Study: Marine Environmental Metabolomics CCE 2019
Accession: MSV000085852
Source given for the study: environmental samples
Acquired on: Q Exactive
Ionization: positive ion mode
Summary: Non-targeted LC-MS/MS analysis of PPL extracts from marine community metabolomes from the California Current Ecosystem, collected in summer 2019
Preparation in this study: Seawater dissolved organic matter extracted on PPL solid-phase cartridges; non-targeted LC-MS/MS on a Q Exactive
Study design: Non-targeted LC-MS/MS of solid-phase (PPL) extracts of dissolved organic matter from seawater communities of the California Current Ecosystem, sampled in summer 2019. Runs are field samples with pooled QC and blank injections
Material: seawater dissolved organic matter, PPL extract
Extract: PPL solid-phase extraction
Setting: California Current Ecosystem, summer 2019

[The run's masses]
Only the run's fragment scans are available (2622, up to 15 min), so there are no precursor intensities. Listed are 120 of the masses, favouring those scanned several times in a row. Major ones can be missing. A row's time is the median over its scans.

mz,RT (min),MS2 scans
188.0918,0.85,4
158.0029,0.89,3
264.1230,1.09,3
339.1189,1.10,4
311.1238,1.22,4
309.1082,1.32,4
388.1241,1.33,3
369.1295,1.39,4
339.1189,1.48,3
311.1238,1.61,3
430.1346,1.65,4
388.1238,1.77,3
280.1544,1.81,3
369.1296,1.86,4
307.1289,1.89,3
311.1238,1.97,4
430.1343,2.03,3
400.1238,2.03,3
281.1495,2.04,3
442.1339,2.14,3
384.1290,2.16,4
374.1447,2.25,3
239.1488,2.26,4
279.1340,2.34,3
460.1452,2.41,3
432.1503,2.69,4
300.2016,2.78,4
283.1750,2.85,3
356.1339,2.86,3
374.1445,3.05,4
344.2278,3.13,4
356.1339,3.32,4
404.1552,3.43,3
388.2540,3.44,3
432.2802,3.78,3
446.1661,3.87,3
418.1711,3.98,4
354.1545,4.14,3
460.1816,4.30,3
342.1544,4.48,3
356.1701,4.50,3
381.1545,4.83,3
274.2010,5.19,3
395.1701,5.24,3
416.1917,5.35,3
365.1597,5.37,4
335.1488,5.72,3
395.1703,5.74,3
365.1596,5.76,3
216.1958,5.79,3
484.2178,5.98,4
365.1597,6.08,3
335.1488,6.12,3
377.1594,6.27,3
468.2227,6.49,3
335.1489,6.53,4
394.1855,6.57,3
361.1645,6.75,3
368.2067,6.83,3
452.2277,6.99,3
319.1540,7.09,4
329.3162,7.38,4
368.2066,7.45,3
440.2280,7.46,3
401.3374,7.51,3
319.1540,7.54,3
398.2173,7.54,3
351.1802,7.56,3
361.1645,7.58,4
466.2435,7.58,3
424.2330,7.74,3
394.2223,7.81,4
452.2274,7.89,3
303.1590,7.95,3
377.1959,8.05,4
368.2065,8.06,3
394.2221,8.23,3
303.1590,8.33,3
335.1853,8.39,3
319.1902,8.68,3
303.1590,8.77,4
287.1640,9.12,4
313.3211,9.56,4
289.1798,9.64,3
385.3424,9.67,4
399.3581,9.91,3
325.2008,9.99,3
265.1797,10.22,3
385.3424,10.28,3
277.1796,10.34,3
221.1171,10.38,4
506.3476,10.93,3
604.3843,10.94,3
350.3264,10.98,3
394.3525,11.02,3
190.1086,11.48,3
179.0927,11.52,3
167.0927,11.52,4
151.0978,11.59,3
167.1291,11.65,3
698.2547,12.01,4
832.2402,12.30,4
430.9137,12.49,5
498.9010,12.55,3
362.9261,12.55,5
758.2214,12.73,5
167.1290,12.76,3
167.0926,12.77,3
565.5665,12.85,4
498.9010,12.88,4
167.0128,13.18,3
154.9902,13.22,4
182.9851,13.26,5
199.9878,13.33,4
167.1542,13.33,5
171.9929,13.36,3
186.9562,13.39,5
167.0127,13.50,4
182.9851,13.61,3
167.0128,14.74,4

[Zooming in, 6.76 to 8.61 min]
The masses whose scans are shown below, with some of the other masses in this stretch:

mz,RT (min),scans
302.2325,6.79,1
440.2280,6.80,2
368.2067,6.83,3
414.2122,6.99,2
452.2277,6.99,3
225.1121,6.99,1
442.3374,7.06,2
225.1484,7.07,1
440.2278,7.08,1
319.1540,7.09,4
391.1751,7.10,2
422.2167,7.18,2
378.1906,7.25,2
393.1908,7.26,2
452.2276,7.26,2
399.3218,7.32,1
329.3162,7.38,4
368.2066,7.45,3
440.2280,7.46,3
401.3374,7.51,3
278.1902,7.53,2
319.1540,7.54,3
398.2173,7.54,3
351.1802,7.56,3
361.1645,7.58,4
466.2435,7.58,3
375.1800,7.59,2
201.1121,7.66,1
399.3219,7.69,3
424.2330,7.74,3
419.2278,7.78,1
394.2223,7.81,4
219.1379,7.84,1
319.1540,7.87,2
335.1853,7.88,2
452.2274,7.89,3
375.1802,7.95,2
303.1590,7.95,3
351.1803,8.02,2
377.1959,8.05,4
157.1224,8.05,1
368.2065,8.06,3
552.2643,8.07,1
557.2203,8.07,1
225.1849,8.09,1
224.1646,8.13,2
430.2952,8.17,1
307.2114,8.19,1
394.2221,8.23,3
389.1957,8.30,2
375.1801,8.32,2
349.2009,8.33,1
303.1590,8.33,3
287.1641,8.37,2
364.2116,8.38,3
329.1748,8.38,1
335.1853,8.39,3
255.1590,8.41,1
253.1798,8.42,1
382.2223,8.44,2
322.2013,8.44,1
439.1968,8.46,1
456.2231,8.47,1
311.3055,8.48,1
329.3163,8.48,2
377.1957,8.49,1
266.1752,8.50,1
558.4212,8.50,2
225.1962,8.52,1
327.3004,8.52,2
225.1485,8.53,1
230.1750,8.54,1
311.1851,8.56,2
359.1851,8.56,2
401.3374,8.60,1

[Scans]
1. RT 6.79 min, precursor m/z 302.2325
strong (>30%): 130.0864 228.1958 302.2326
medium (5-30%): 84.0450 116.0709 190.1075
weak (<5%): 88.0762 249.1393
Composition C16H32NO4+; not identified further. Estimated probability 1.00.
Peak assignments: 84.0450 = C4H6NO+; 116.0709 = C5H10NO2+ (loss of C11H22O2); 130.0864 = C6H12NO2+ (loss of C10H20O2); 190.1075 = C8H16NO4+ (loss of C8H16); 228.1958 = C13H26NO2+ (loss of C3H6O2); 302.2326 = precursor

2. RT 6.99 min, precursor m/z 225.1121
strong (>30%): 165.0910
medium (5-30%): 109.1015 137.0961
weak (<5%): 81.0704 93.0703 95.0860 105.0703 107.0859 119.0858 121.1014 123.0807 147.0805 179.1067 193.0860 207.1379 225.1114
Likely formula C12H16O4 ([M+H]+, ion C12H17O4+). Estimated probability 0.97.
Candidates for C12H16O4 [M+H]+, with the chance of each: COC(=O)C12CCC(C)(C(=O)C1=O)C2(C)C: 0.25; CC(=O)OC1CC2C(=O)C(=O)C1(C)C2(C)C: 0.25; methyl 5-methyl-2,6-dioxobicyclo[3.3.1]nonane-1-carboxylate, COC(=O)C12CCC(=O)C(C)(CCC1=O)C2: 0.12; C=C(C)C1(C(=O)OC)CCC(=O)C(C)C1=O: 0.09; none of these: 0.29
Peak assignments: 109.1015 = C8H13+ (loss of C4H4O4); 137.0961 = C9H13O+ (loss of C3H4O3); 165.0910 = C10H13O2+ (loss of C2H4O2); 225.1114 = precursor

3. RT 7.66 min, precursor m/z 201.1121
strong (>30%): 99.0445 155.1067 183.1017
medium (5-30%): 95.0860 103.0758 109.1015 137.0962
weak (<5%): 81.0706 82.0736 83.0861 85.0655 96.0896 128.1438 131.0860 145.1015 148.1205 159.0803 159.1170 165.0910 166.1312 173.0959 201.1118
Likely formula C10H16O4 ([M+H]+, ion C10H17O4+). Estimated probability 0.91.
Peak assignments: 95.0860 = C7H11+ (loss of C3H6O4); 99.0445 = C5H7O2+ (loss of C5H10O2); 103.0758 = C5H11O2+ (loss of C5H6O2); 109.1015 = C8H13+ (loss of C2H4O4); 137.0962 = C9H13O+ (loss of CH2O2 + H2O); 155.1067 = C9H15O2+ (loss of CH2O2); 183.1017 = C10H15O3+ (loss of H2O); 201.1118 = precursor

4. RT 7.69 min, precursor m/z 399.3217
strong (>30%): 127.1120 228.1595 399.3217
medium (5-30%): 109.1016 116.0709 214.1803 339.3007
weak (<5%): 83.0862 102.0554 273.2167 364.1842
Tentative composition C22H43N2O4+. Estimated probability 0.63.
Peak assignments: 109.1016 = C8H13+; 116.0709 = C5H10NO2+; 127.1120 = C8H15O+; 214.1803 = C12H24NO2+ (loss of C10H19NO2); 228.1595 = C12H22NO3+ (loss of C10H21NO); 399.3217 = precursor

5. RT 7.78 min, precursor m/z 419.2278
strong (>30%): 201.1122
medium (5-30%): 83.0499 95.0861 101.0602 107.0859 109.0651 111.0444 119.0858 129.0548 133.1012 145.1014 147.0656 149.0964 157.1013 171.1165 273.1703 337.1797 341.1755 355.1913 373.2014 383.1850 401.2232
Tentatively (AA-BD)2 linear, O=C(O)CCCCC(=O)OCCCCOC(=O)CCCCC(=O)OCCCCO or a related isomer (C20H34O9, [M+H]+). This scan alone may not settle the call. Estimated probability 0.68.
Candidates for C20H34O9 [M+H]+, with the chance of each: (AA-BD)2 linear, O=C(O)CCCCC(=O)OCCCCOC(=O)CCCCC(=O)OCCCCO: 0.16; none of these: 0.84
Peak assignments: 83.0499 = C5H7O+; 95.0861 = C7H11+; 101.0602 = C5H9O2+; 107.0859 = C8H11+; 109.0651 = C7H9O+; 111.0444 = C6H7O2+; 119.0858 = C9H11+; 129.0548 = C6H9O3+; 133.1012 = C10H13+; 145.1014 = C11H13+; 147.0656 = C6H11O4+; 149.0964 = C10H13O+; 157.1013 = C12H13+; 171.1165 = C13H15+; 201.1122 = C10H17O4+; 273.1703 = C14H25O5+ (loss of C6H10O4)

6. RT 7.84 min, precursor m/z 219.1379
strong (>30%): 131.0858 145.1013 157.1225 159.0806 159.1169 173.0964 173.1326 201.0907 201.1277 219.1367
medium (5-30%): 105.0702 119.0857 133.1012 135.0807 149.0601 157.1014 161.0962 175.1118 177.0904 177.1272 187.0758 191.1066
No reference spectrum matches. Candidate ion formulas, none certain: C14H19O2+, score 0.96. Under C14H19O2+: assigned ions: 201.1277 C14H17O+, 191.1066 C12H15O2+, 177.1272 C12H17O+, 175.1118 C12H15O+, 173.1326 C13H17+, 173.0964 C12H13O+, 161.0962 C11H13O+, 159.1169 C12H15+, 159.0806 C11H11O+, 157.1014 C12H13+, 149.0601 C9H9O2+, 145.1013 C11H13+, 135.0807 C9H11O+, 133.1012 C10H13+, 131.0858 C10H11+, 119.0857 C9H11+, 105.0702 C8H9+. Neutral losses: H2O to 201.1277, CH2O2 to 173.1326, C2H6O to 173.0964, C2H4O2 to 159.1169.

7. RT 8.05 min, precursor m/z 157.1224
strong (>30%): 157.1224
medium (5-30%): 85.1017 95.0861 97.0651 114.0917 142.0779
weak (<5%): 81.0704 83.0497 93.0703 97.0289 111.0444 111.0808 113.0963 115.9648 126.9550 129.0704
Composition C9H17O2+; not identified further. Estimated probability 0.99.
Candidates, with the chance of each: ethenyl heptanoate, C=COC(=O)CCCCCC as [M+H]+: 0.05; 2-hydroxyethyl heptanoate, CCCCCCC(=O)OCCO as [M+H-H2O]+: 0.05; none of these: 0.90
Peak assignments: 81.0704 = C6H9+ (loss of C3H8O2); 83.0497 = C5H7O+ (loss of C4H10O); 85.1017 = C6H13+ (loss of C3H4O2); 93.0703 = C7H9+; 95.0861 = C7H11+ (loss of C2H6O2); 97.0651 = C6H9O+ (loss of C3H8O); 111.0808 = C7H11O+ (loss of C2H6O); 113.0963 = C7H13O+ (loss of C2H4O); 157.1224 = precursor

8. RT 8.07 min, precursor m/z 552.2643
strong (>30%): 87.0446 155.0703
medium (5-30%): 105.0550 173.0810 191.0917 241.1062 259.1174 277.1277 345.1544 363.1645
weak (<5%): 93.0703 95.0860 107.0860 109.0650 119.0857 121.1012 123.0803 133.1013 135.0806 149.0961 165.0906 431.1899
Likely CC(O)CC(=O)OC(C)CC(=O)OC(C)CC(=O)OC(C)CC(=O)OC(C)CC(=O)OC(C)CC(=O)O (C24H38O13, [M+NH4]+). Estimated probability 0.76. Likely class: Carboxylic acids and derivatives.
Candidates for C24H38O13 [M+NH4]+, with the chance of each: CC(O)CC(=O)OC(C)CC(=O)OC(C)CC(=O)OC(C)CC(=O)OC(C)CC(=O)OC(C)CC(=O)O: 0.76; none of these: 0.24
Peak assignments: 87.0446 = C4H7O2+; 105.0550 = C4H9O3+; 155.0703 = C8H11O3+; 173.0810 = C8H13O4+; 191.0917 = C8H15O5+

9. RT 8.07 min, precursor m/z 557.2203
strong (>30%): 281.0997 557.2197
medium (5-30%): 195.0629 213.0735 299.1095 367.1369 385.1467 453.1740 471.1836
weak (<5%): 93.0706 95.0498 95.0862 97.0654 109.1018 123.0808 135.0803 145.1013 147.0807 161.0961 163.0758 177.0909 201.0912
Comes out with scan 8, and the two masses fit one molecule, C24H38O13, as [M+NH4]+ there and [M+Na]+ here. Likely CC(O)CC(=O)OC(C)CC(=O)OC(C)CC(=O)OC(C)CC(=O)OC(C)CC(=O)OC(C)CC(=O)O (C24H38O13, [M+Na]+). Estimated probability 0.77. Likely class: Carboxylic acids and derivatives.
Candidates for C24H38O13 [M+Na]+, with the chance of each: CC(O)CC(=O)OC(C)CC(=O)OC(C)CC(=O)OC(C)CC(=O)OC(C)CC(=O)OC(C)CC(=O)O: 0.77; none of these: 0.23
Peak assignments: 95.0498 = C6H7O+; 97.0654 = C6H9O+; 109.1018 = C8H13+; 123.0808 = C8H11O+; 135.0803 = C9H11O+; 145.1013 = C11H13+; 147.0807 = C10H11O+; 161.0961 = C11H13O+; 163.0758 = C10H11O2+; 177.0909 = C11H13O2+; 195.0629 = C8H12NaO4+; 201.0912 = C13H13O2+; 213.0735 = C8H14NaO5+; 281.0997 = C12H18NaO6+; 367.1369 = C16H24NaO8+ (loss of C8H14O5); 453.1740 = C20H30NaO10+ (loss of C4H8O3); 557.2197 = precursor

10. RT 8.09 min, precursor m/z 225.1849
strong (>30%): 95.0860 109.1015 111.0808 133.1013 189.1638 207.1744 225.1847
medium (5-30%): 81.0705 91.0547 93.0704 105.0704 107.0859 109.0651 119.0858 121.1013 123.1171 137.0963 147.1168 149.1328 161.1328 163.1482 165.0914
Composition C14H25O2+; not identified further. Estimated probability 1.00.
Peak assignments: 81.0705 = C6H9+ (loss of C8H16O2); 91.0547 = C7H7+; 93.0704 = C7H9+ (loss of C7H16O2); 95.0860 = C7H11+ (loss of C7H14O2); 105.0704 = C8H9+; 107.0859 = C8H11+ (loss of C6H14O2); 109.0651 = C7H9O+ (loss of C7H16O); 109.1015 = C8H13+ (loss of C6H12O2); 111.0808 = C7H11O+ (loss of C7H14O); 119.0858 = C9H11+; 121.1013 = C9H13+ (loss of C5H12O2); 123.1171 = C9H15+ (loss of C5H10O2); 137.0963 = C9H13O+ (loss of C5H12O); 147.1168 = C11H15+; 149.1328 = C11H17+ (loss of C3H8O2); 161.1328 = C12H17+; 163.1482 = C12H19+ (loss of C2H6O2); 189.1638 = C14H21+ (loss of 2 H2O); 207.1744 = C14H23O+ (loss of H2O); 225.1847 = precursor

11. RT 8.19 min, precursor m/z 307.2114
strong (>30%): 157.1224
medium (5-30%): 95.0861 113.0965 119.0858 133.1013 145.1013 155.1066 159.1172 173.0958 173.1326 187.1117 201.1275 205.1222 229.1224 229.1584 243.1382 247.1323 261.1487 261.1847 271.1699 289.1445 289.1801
Tentatively 2-[2-[2-(2-hydroxyethoxy)ethoxy]ethoxy]ethyl heptanoate, CCCCCCC(=O)OCCOCCOCCOCCO or a related isomer (C15H30O6, [M+H]+). This scan alone may not settle the call. Estimated probability 0.50.
Candidates for C15H30O6 [M+H]+, with the chance of each: 2-[2-[2-(2-hydroxyethoxy)ethoxy]ethoxy]ethyl heptanoate, CCCCCCC(=O)OCCOCCOCCOCCO: 0.33; none of these: 0.67
Peak assignments: 95.0861 = C7H11+; 113.0965 = C7H13O+ (loss of C8H18O5); 119.0858 = C9H11+; 133.1013 = C10H13+; 145.1013 = C11H13+; 155.1066 = C9H15O2+; 157.1224 = C9H17O2+ (loss of C6H14O4); 159.1172 = C12H15+; 173.1326 = C13H17+; 205.1222 = C13H17O2+

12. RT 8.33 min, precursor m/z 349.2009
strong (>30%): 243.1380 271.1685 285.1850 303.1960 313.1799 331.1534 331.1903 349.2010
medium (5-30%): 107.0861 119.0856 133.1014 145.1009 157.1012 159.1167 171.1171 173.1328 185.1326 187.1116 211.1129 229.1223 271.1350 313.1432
Likely formula C20H28O5 ([M+H]+, ion C20H29O5+). Estimated probability 0.87.
Peak assignments: 107.0861 = C8H11+; 119.0856 = C9H11+; 133.1014 = C10H13+; 145.1009 = C11H13+; 157.1012 = C12H13+ (loss of C8H16O5); 159.1167 = C12H15+ (loss of C8H14O5); 171.1171 = C13H15+ (loss of C7H14O5); 173.1328 = C13H17+ (loss of C7H12O5); 185.1326 = C14H17+ (loss of C6H12O5); 187.1116 = C13H15O+ (loss of C7H14O4); 229.1223 = C15H17O2+ (loss of C5H12O3); 243.1380 = C16H19O2+ (loss of C4H10O3); 285.1850 = C19H25O2+ (loss of CH2O2 + H2O); 303.1960 = C19H27O3+ (loss of CH2O2); 313.1799 = C20H25O3+ (loss of 2 H2O); 349.2010 = precursor

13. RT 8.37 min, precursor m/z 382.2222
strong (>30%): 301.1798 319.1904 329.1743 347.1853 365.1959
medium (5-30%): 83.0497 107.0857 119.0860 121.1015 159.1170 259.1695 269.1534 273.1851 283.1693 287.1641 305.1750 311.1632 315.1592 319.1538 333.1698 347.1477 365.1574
Likely formula C20H28O6 ([M+NH4]+, ion C20H32NO6+). Estimated probability 0.98.
Peak assignments: 83.0497 = C5H7O+; 107.0857 = C8H11+; 119.0860 = C9H11+; 121.1015 = C9H13+; 159.1170 = C12H15+; 259.1695 = C17H23O2+ (loss of C3H9NO4); 273.1851 = C18H25O2+ (loss of C2H7NO4); 283.1693 = C19H23O2+; 287.1641 = C18H23O3+; 305.1750 = C18H25O4+ (loss of C2H7NO2); 315.1592 = C19H23O4+; 333.1698 = C19H25O5+

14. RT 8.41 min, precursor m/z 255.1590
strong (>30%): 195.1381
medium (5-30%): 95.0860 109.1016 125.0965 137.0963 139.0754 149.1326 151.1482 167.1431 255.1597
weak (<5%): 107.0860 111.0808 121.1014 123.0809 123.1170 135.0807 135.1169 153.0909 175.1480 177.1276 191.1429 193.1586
Likely formula C14H22O4 ([M+H]+, ion C14H23O4+). Estimated probability 0.91.
Peak assignments: 95.0860 = C7H11+ (loss of C7H12O4); 107.0860 = C8H11+ (loss of C6H12O4); 109.1016 = C8H13+ (loss of C6H10O4); 111.0808 = C7H11O+ (loss of C7H12O3); 125.0965 = C8H13O+ (loss of C6H10O3); 135.0807 = C9H11O+ (loss of C5H12O3); 137.0963 = C9H13O+ (loss of C5H10O3); 139.0754 = C8H11O2+ (loss of C6H12O2); 149.1326 = C11H17+ (loss of C3H6O4); 151.1482 = C11H19+ (loss of C3H4O4); 167.1431 = C11H19O+ (loss of C3H4O3); 195.1381 = C12H19O2+ (loss of C2H4O2); 255.1597 = precursor

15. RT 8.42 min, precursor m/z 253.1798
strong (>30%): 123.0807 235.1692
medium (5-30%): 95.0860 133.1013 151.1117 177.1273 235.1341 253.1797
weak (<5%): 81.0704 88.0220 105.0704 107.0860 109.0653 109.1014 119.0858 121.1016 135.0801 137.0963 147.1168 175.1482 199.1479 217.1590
Likely formula C15H24O3 ([M+H]+, ion C15H25O3+). Estimated probability 0.94.
Candidates for C15H24O3 [M+H]+, with the chance of each: 9-(3,5-dimethylfuran-2-yl)-nonanoic acid, Cc1cc(C)c(CCCCCCCCC(=O)O)o1: 0.06; 3-Methyl-5-propyl-2-furanheptanoic acid, CCCc1cc(C)c(CCCCCCC(=O)O)o1: 0.04; none of these: 0.90
Peak assignments: 95.0860 = C7H11+ (loss of C8H14O3); 107.0860 = C8H11+ (loss of C7H14O3); 119.0858 = C9H11+ (loss of C6H14O3); 123.0807 = C8H11O+ (loss of C7H14O2); 133.1013 = C10H13+ (loss of C5H12O3); 151.1117 = C10H15O+ (loss of C5H10O2); 175.1482 = C13H19+ (loss of C2H6O3); 177.1273 = C12H17O+ (loss of C3H8O2); 217.1590 = C15H21O+ (loss of 2 H2O); 235.1692 = C15H23O2+ (loss of H2O); 253.1797 = precursor

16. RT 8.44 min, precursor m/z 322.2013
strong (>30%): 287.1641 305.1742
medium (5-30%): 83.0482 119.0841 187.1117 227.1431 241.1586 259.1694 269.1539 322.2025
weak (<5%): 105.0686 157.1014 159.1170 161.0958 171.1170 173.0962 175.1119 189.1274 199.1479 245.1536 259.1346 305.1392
Likely formula C18H24O4 ([M+NH4]+, ion C18H28NO4+).

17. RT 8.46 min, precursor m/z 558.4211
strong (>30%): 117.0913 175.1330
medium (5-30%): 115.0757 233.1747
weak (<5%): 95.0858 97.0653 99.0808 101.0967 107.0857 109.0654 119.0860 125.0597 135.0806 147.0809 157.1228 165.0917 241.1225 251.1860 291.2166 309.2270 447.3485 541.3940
[M+NH4]+ of C27H56O10; best candidate, uncertain: PPG (9), CC(O)COC(C)COC(C)COC(C)COC(C)COC(C)COC(C)COC(C)COC(C)CO. Estimated probability 0.67. Likely class: Organooxygen compounds.
Candidates for C27H56O10 [M+NH4]+, with the chance of each: PPG (9), CC(O)COC(C)COC(C)COC(C)COC(C)COC(C)COC(C)COC(C)COC(C)CO: 0.67; none of these: 0.33
Peak assignments: 99.0808 = C6H11O+; 101.0967 = C6H13O+; 115.0757 = C6H11O2+; 117.0913 = C6H13O2+; 175.1330 = C9H19O3+; 233.1747 = C12H25O4+; 291.2166 = C15H31O5+

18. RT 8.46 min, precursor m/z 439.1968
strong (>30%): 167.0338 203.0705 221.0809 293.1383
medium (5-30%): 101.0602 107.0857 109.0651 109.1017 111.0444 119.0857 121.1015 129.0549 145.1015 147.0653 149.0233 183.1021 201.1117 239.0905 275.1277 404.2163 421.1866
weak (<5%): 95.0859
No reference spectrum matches. No formula scored well. Low-mass fragments fit 147.0653 C6H11O4+, 145.1015 C11H13+, 129.0549 C6H9O3+, 121.1015 C9H13+, 119.0857 C9H11+, 111.0444 C6H7O2+, 109.1017 C8H13+, 109.0651 C7H9O+, 107.0857 C8H11+, 101.0602 C5H9O2+.

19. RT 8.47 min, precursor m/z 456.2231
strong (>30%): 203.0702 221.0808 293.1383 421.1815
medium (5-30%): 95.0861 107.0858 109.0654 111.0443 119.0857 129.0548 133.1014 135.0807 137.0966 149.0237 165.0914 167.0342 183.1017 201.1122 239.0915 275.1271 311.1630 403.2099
Likely formula C22H30O9 ([M+NH4]+, ion C22H34NO9+). This scan alone may not settle the call. Estimated probability 0.91.
Peak assignments: 95.0861 = C7H11+; 107.0858 = C8H11+; 109.0654 = C7H9O+; 111.0443 = C6H7O2+; 119.0857 = C9H11+; 129.0548 = C6H9O3+; 133.1014 = C10H13+; 135.0807 = C9H11O+; 137.0966 = C9H13O+; 149.0237 = C8H5O3+; 165.0914 = C10H13O2+; 167.0342 = C8H7O4+; 183.1017 = C10H15O3+; 201.1122 = C10H17O4+; 203.0702 = C12H11O3+; 221.0808 = C12H13O4+; 239.0915 = C12H15O5+; 293.1383 = C16H21O5+ (loss of C6H13NO4)

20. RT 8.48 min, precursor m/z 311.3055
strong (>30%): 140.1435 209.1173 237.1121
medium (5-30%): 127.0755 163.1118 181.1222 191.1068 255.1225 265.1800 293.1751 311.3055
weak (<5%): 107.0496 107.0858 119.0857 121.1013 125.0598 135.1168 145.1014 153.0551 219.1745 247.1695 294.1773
Composition C19H39N2O+; not identified further. Another ion of the same compound would help confirm this. Some main peaks are unassigned, so the spectrum may be mixed.

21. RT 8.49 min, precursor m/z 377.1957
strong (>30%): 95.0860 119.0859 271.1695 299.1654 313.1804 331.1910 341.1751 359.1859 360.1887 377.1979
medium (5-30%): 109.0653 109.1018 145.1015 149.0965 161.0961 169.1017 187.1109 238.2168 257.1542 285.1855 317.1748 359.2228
Likely formula C21H28O6 ([M+H]+, ion C21H29O6+). Estimated probability 0.90. Likely class: Prenol lipids.
Peak assignments: 95.0860 = C7H11+; 109.0653 = C7H9O+; 109.1018 = C8H13+; 119.0859 = C9H11+; 145.1015 = C11H13+; 149.0965 = C10H13O+; 161.0961 = C11H13O+; 169.1017 = C13H13+; 257.1542 = C17H21O2+ (loss of C4H8O4); 271.1695 = C18H23O2+ (loss of C3H6O4); 285.1855 = C19H25O2+ (loss of C2H4O4); 299.1654 = C19H23O3+ (loss of C2H6O3); 313.1804 = C20H25O3+ (loss of CH2O2 + H2O); 317.1748 = C19H25O4+ (loss of C2H4O2); 331.1910 = C20H27O4+ (loss of CH2O2); 341.1751 = C21H25O4+ (loss of 2 H2O); 359.1859 = C21H27O5+ (loss of H2O); 377.1979 = precursor

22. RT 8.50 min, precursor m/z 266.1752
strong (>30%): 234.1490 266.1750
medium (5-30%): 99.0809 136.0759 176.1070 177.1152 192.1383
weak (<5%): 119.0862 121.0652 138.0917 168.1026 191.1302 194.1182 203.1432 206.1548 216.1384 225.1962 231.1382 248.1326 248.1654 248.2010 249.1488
Composition C15H24NO3+; not identified further. Estimated probability 1.00.
Peak assignments: 99.0809 = C6H11O+ (loss of C9H13NO2); 136.0759 = C8H10NO+ (loss of C7H14O2); 176.1070 = C11H14NO+ (loss of C4H10O2); 192.1383 = C12H18NO+ (loss of C3H6O2); 234.1490 = C14H20NO2+ (loss of CH4O); 266.1750 = precursor

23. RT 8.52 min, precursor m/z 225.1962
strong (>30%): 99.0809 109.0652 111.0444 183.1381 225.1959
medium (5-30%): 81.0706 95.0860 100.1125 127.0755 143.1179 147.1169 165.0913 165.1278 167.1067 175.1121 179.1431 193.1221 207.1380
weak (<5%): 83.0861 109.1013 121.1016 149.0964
Tentative composition C13H25N2O+. Estimated probability 0.69.
Candidates for C13H24N2O [M+H]+, with the chance of each: Dicyclohexylurea, O=C(NC1CCCCC1)NC1CCCCC1: 0.25; none of these: 0.75
Peak assignments: 81.0706 = C6H9+ (loss of C7H16N2O); 83.0861 = C6H11+ (loss of C7H14N2O); 95.0860 = C7H11+ (loss of C6H14N2O); 99.0809 = C6H11O+ (loss of C7H14N2); 100.1125 = C6H14N+ (loss of C7H11NO); 109.0652 = C7H9O+ (loss of C6H16N2); 109.1013 = C8H13+ (loss of C5H12N2O); 121.1016 = C9H13+ (loss of C4H12N2O); 143.1179 = C7H15N2O+ (loss of C6H10); 147.1169 = C11H15+; 165.1278 = C11H17O+ (loss of C2H8N2); 179.1431 = C12H19O+ (loss of CH6N2); 225.1959 = precursor

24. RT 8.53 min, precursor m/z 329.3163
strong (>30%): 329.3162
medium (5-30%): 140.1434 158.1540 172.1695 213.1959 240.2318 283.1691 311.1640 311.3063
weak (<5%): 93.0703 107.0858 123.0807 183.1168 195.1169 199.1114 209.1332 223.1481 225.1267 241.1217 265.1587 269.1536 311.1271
Likely formula C19H40N2O2 ([M+H]+, ion C19H41N2O2+). Estimated probability 0.85.
Peak assignments: 93.0703 = C7H9+; 107.0858 = C8H11+; 123.0807 = C8H11O+; 140.1434 = C9H18N+ (loss of C10H23NO2); 158.1540 = C9H20NO+ (loss of C10H21NO); 172.1695 = C10H22NO+ (loss of C9H19NO); 213.1959 = C12H25N2O+ (loss of C7H16O); 311.3063 = C19H39N2O+ (loss of H2O); 329.3162 = precursor

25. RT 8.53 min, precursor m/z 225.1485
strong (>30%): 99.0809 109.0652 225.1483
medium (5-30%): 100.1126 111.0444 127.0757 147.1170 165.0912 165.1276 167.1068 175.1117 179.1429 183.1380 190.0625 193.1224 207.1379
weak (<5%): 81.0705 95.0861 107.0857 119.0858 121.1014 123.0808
Composition C13H21O3+; not identified further. Estimated probability 1.00.
Peak assignments: 81.0705 = C6H9+ (loss of C7H12O3); 95.0861 = C7H11+ (loss of C6H10O3); 99.0809 = C6H11O+ (loss of C7H10O2); 107.0857 = C8H11+ (loss of C5H10O3); 109.0652 = C7H9O+ (loss of C6H12O2); 111.0444 = C6H7O2+ (loss of C7H14O); 119.0858 = C9H11+ (loss of C4H10O3); 121.1014 = C9H13+ (loss of C4H8O3); 123.0808 = C8H11O+ (loss of C5H10O2); 127.0757 = C7H11O2+ (loss of C6H10O); 147.1170 = C11H15+ (loss of C2H6O3); 165.0912 = C10H13O2+ (loss of C3H8O); 165.1276 = C11H17O+ (loss of C2H4O2); 167.1068 = C10H15O2+ (loss of C3H6O); 175.1117 = C12H15O+; 179.1429 = C12H19O+ (loss of CH2O2); 183.1380 = C11H19O2+ (loss of C2H2O); 193.1224 = C12H17O2+ (loss of CH4O); 207.1379 = C13H19O2+ (loss of H2O); 225.1483 = precursor

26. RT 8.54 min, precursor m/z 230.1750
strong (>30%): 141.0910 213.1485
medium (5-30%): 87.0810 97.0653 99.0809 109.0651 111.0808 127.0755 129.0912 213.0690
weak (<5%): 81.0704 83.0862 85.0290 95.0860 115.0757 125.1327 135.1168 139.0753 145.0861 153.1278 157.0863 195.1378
Composition C12H24NO3+; not identified further. Estimated probability 1.00.
Peak assignments: 83.0862 = C6H11+ (loss of C6H13NO3); 87.0810 = C5H11O+ (loss of C7H13NO2); 97.0653 = C6H9O+ (loss of C6H15NO2); 99.0809 = C6H11O+ (loss of C6H13NO2); 109.0651 = C7H9O+; 111.0808 = C7H11O+ (loss of C5H13NO2); 115.0757 = C6H11O2+ (loss of C6H13NO); 127.0755 = C7H11O2+ (loss of C5H13NO); 129.0912 = C7H13O2+ (loss of C5H11NO); 141.0910 = C8H13O2+ (loss of C4H11NO); 195.1378 = C12H19O2+ (loss of H2O + NH3); 213.1485 = C12H21O3+ (loss of NH3)

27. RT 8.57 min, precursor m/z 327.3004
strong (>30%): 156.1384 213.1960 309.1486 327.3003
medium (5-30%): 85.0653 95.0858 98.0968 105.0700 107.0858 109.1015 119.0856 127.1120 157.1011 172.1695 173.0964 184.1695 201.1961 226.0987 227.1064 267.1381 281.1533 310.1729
Likely formula C19H38N2O2 ([M+H]+, ion C19H39N2O2+). Estimated probability 0.84.
Peak assignments: 85.0653 = C5H9O+; 95.0858 = C7H11+; 98.0968 = C6H12N+; 105.0700 = C8H9+; 107.0858 = C8H11+; 109.1015 = C8H13+; 119.0856 = C9H11+; 127.1120 = C8H15O+; 156.1384 = C9H18NO+ (loss of C10H21NO); 157.1011 = C12H13+; 172.1695 = C10H22NO+ (loss of C9H17NO); 184.1695 = C11H22NO+ (loss of C8H17NO); 201.1961 = C11H25N2O+ (loss of C8H14O); 213.1960 = C12H25N2O+ (loss of C7H14O); 327.3003 = precursor

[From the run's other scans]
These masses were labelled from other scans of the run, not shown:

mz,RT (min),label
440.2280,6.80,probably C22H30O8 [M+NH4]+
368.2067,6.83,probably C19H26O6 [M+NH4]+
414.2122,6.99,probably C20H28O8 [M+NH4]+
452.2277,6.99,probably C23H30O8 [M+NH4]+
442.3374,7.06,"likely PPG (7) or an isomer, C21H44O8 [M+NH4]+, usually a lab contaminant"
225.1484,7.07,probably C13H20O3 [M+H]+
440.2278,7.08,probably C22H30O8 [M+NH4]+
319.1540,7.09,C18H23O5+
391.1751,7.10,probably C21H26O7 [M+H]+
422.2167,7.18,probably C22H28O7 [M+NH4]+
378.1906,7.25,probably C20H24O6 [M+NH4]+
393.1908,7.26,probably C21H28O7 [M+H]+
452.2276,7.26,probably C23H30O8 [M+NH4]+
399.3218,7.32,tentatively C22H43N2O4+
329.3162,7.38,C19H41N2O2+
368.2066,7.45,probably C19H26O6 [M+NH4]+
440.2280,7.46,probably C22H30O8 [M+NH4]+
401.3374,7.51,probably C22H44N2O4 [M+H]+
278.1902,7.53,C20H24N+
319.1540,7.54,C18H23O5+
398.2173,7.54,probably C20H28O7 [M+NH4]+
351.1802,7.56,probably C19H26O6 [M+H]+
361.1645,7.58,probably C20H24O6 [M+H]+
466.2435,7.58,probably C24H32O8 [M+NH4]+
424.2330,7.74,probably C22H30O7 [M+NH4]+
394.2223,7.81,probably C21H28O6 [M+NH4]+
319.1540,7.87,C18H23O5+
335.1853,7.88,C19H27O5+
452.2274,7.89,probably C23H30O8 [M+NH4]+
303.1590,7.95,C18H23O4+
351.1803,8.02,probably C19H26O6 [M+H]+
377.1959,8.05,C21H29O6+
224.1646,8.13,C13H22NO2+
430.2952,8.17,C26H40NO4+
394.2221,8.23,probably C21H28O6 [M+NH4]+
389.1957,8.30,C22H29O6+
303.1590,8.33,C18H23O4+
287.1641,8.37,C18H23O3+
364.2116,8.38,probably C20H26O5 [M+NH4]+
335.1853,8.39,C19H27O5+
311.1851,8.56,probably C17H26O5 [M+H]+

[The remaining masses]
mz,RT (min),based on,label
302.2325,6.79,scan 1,C16H32NO4+
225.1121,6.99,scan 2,probably C12H16O4 [M+H]+
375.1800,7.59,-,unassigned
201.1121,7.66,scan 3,probably C10H16O4 [M+H]+
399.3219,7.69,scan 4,tentatively C22H43N2O4+
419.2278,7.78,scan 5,"tentatively (AA-BD)2 linear or an isomer, C20H34O9 [M+H]+, usually a lab contaminant"
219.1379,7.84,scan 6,unassigned
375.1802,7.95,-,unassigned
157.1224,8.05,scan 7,C9H17O2+
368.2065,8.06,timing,probably [M+NH4]+ of the molecule that gives 351.1803 (C19H26O6)
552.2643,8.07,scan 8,"likely CC(O)CC(=O)OC(C)CC(=O)OC(C)CC(=O)OC(C)CC(=O)OC(C)CC(=O)OC(C)CC(=O)O, C24H38O13 [M+NH4]+, usually a lab contaminant"
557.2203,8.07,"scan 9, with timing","probably [M+Na]+ of the molecule that gives 552.2643 (C24H38O13), usually a lab contaminant"
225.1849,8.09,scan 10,C14H25O2+
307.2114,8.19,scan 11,"tentatively 2-[2-[2-(2-hydroxyethoxy)ethoxy]ethoxy]ethyl heptanoate or an isomer, C15H30O6 [M+H]+, usually a lab contaminant"
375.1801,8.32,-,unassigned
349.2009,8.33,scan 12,probably C20H28O5 [M+H]+
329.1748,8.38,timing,probably [M+H-2H2O]+ of the molecule that gives 382.2223 (C20H28O6)
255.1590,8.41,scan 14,probably C14H22O4 [M+H]+
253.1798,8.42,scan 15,probably C15H24O3 [M+H]+
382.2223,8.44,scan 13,probably C20H28O6 [M+NH4]+
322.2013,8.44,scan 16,probably C18H24O4 [M+NH4]+
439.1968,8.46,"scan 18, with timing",probably [M+H]+ of the molecule that gives 456.2231 (C22H30O9)
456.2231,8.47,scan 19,probably C22H30O9 [M+NH4]+
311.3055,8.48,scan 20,probably C19H39N2O+ (the spectrum may be mixed)
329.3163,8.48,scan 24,probably C19H40N2O2 [M+H]+
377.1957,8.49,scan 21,probably C21H28O6 [M+H]+
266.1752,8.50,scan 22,C15H24NO3+
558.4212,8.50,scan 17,"tentatively PPG (9), C27H56O10 [M+NH4]+, usually a lab contaminant"
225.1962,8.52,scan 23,tentatively C13H25N2O+
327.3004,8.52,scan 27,probably C19H38N2O2 [M+H]+
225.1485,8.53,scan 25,C13H21O3+
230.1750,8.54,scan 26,C12H24NO3+
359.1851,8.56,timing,probably [M+H-H2O]+ of the molecule that gives 377.1957 (C21H28O6)
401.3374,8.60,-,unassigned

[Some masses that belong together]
- At 8.02 min, 2 masses probably come from one molecule, C19H26O6: 351.1803 [M+H]+ and 368.2065 [M+NH4]+.
- At 8.07 min, 2 masses probably come from one molecule, likely CC(O)CC(=O)OC(C)CC(=O)OC(C)CC(=O)OC(C)CC(=O)OC(C)CC(=O)OC(C)CC(=O)O (C24H38O13), usually a lab contaminant: 552.2643 [M+NH4]+ and 557.2203 [M+Na]+.
- At 8.44 min, 2 masses probably come from one molecule, C20H28O6: 382.2223 [M+NH4]+ and 329.1748 [M+H-2H2O]+.
- At 8.47 min, 2 masses probably come from one molecule, C22H30O9: 456.2231 [M+NH4]+ and 439.1968 [M+H]+.
- At 8.49 min, 2 masses probably come from one molecule, C21H28O6: 377.1957 [M+H]+ and 359.1851 [M+H-H2O]+.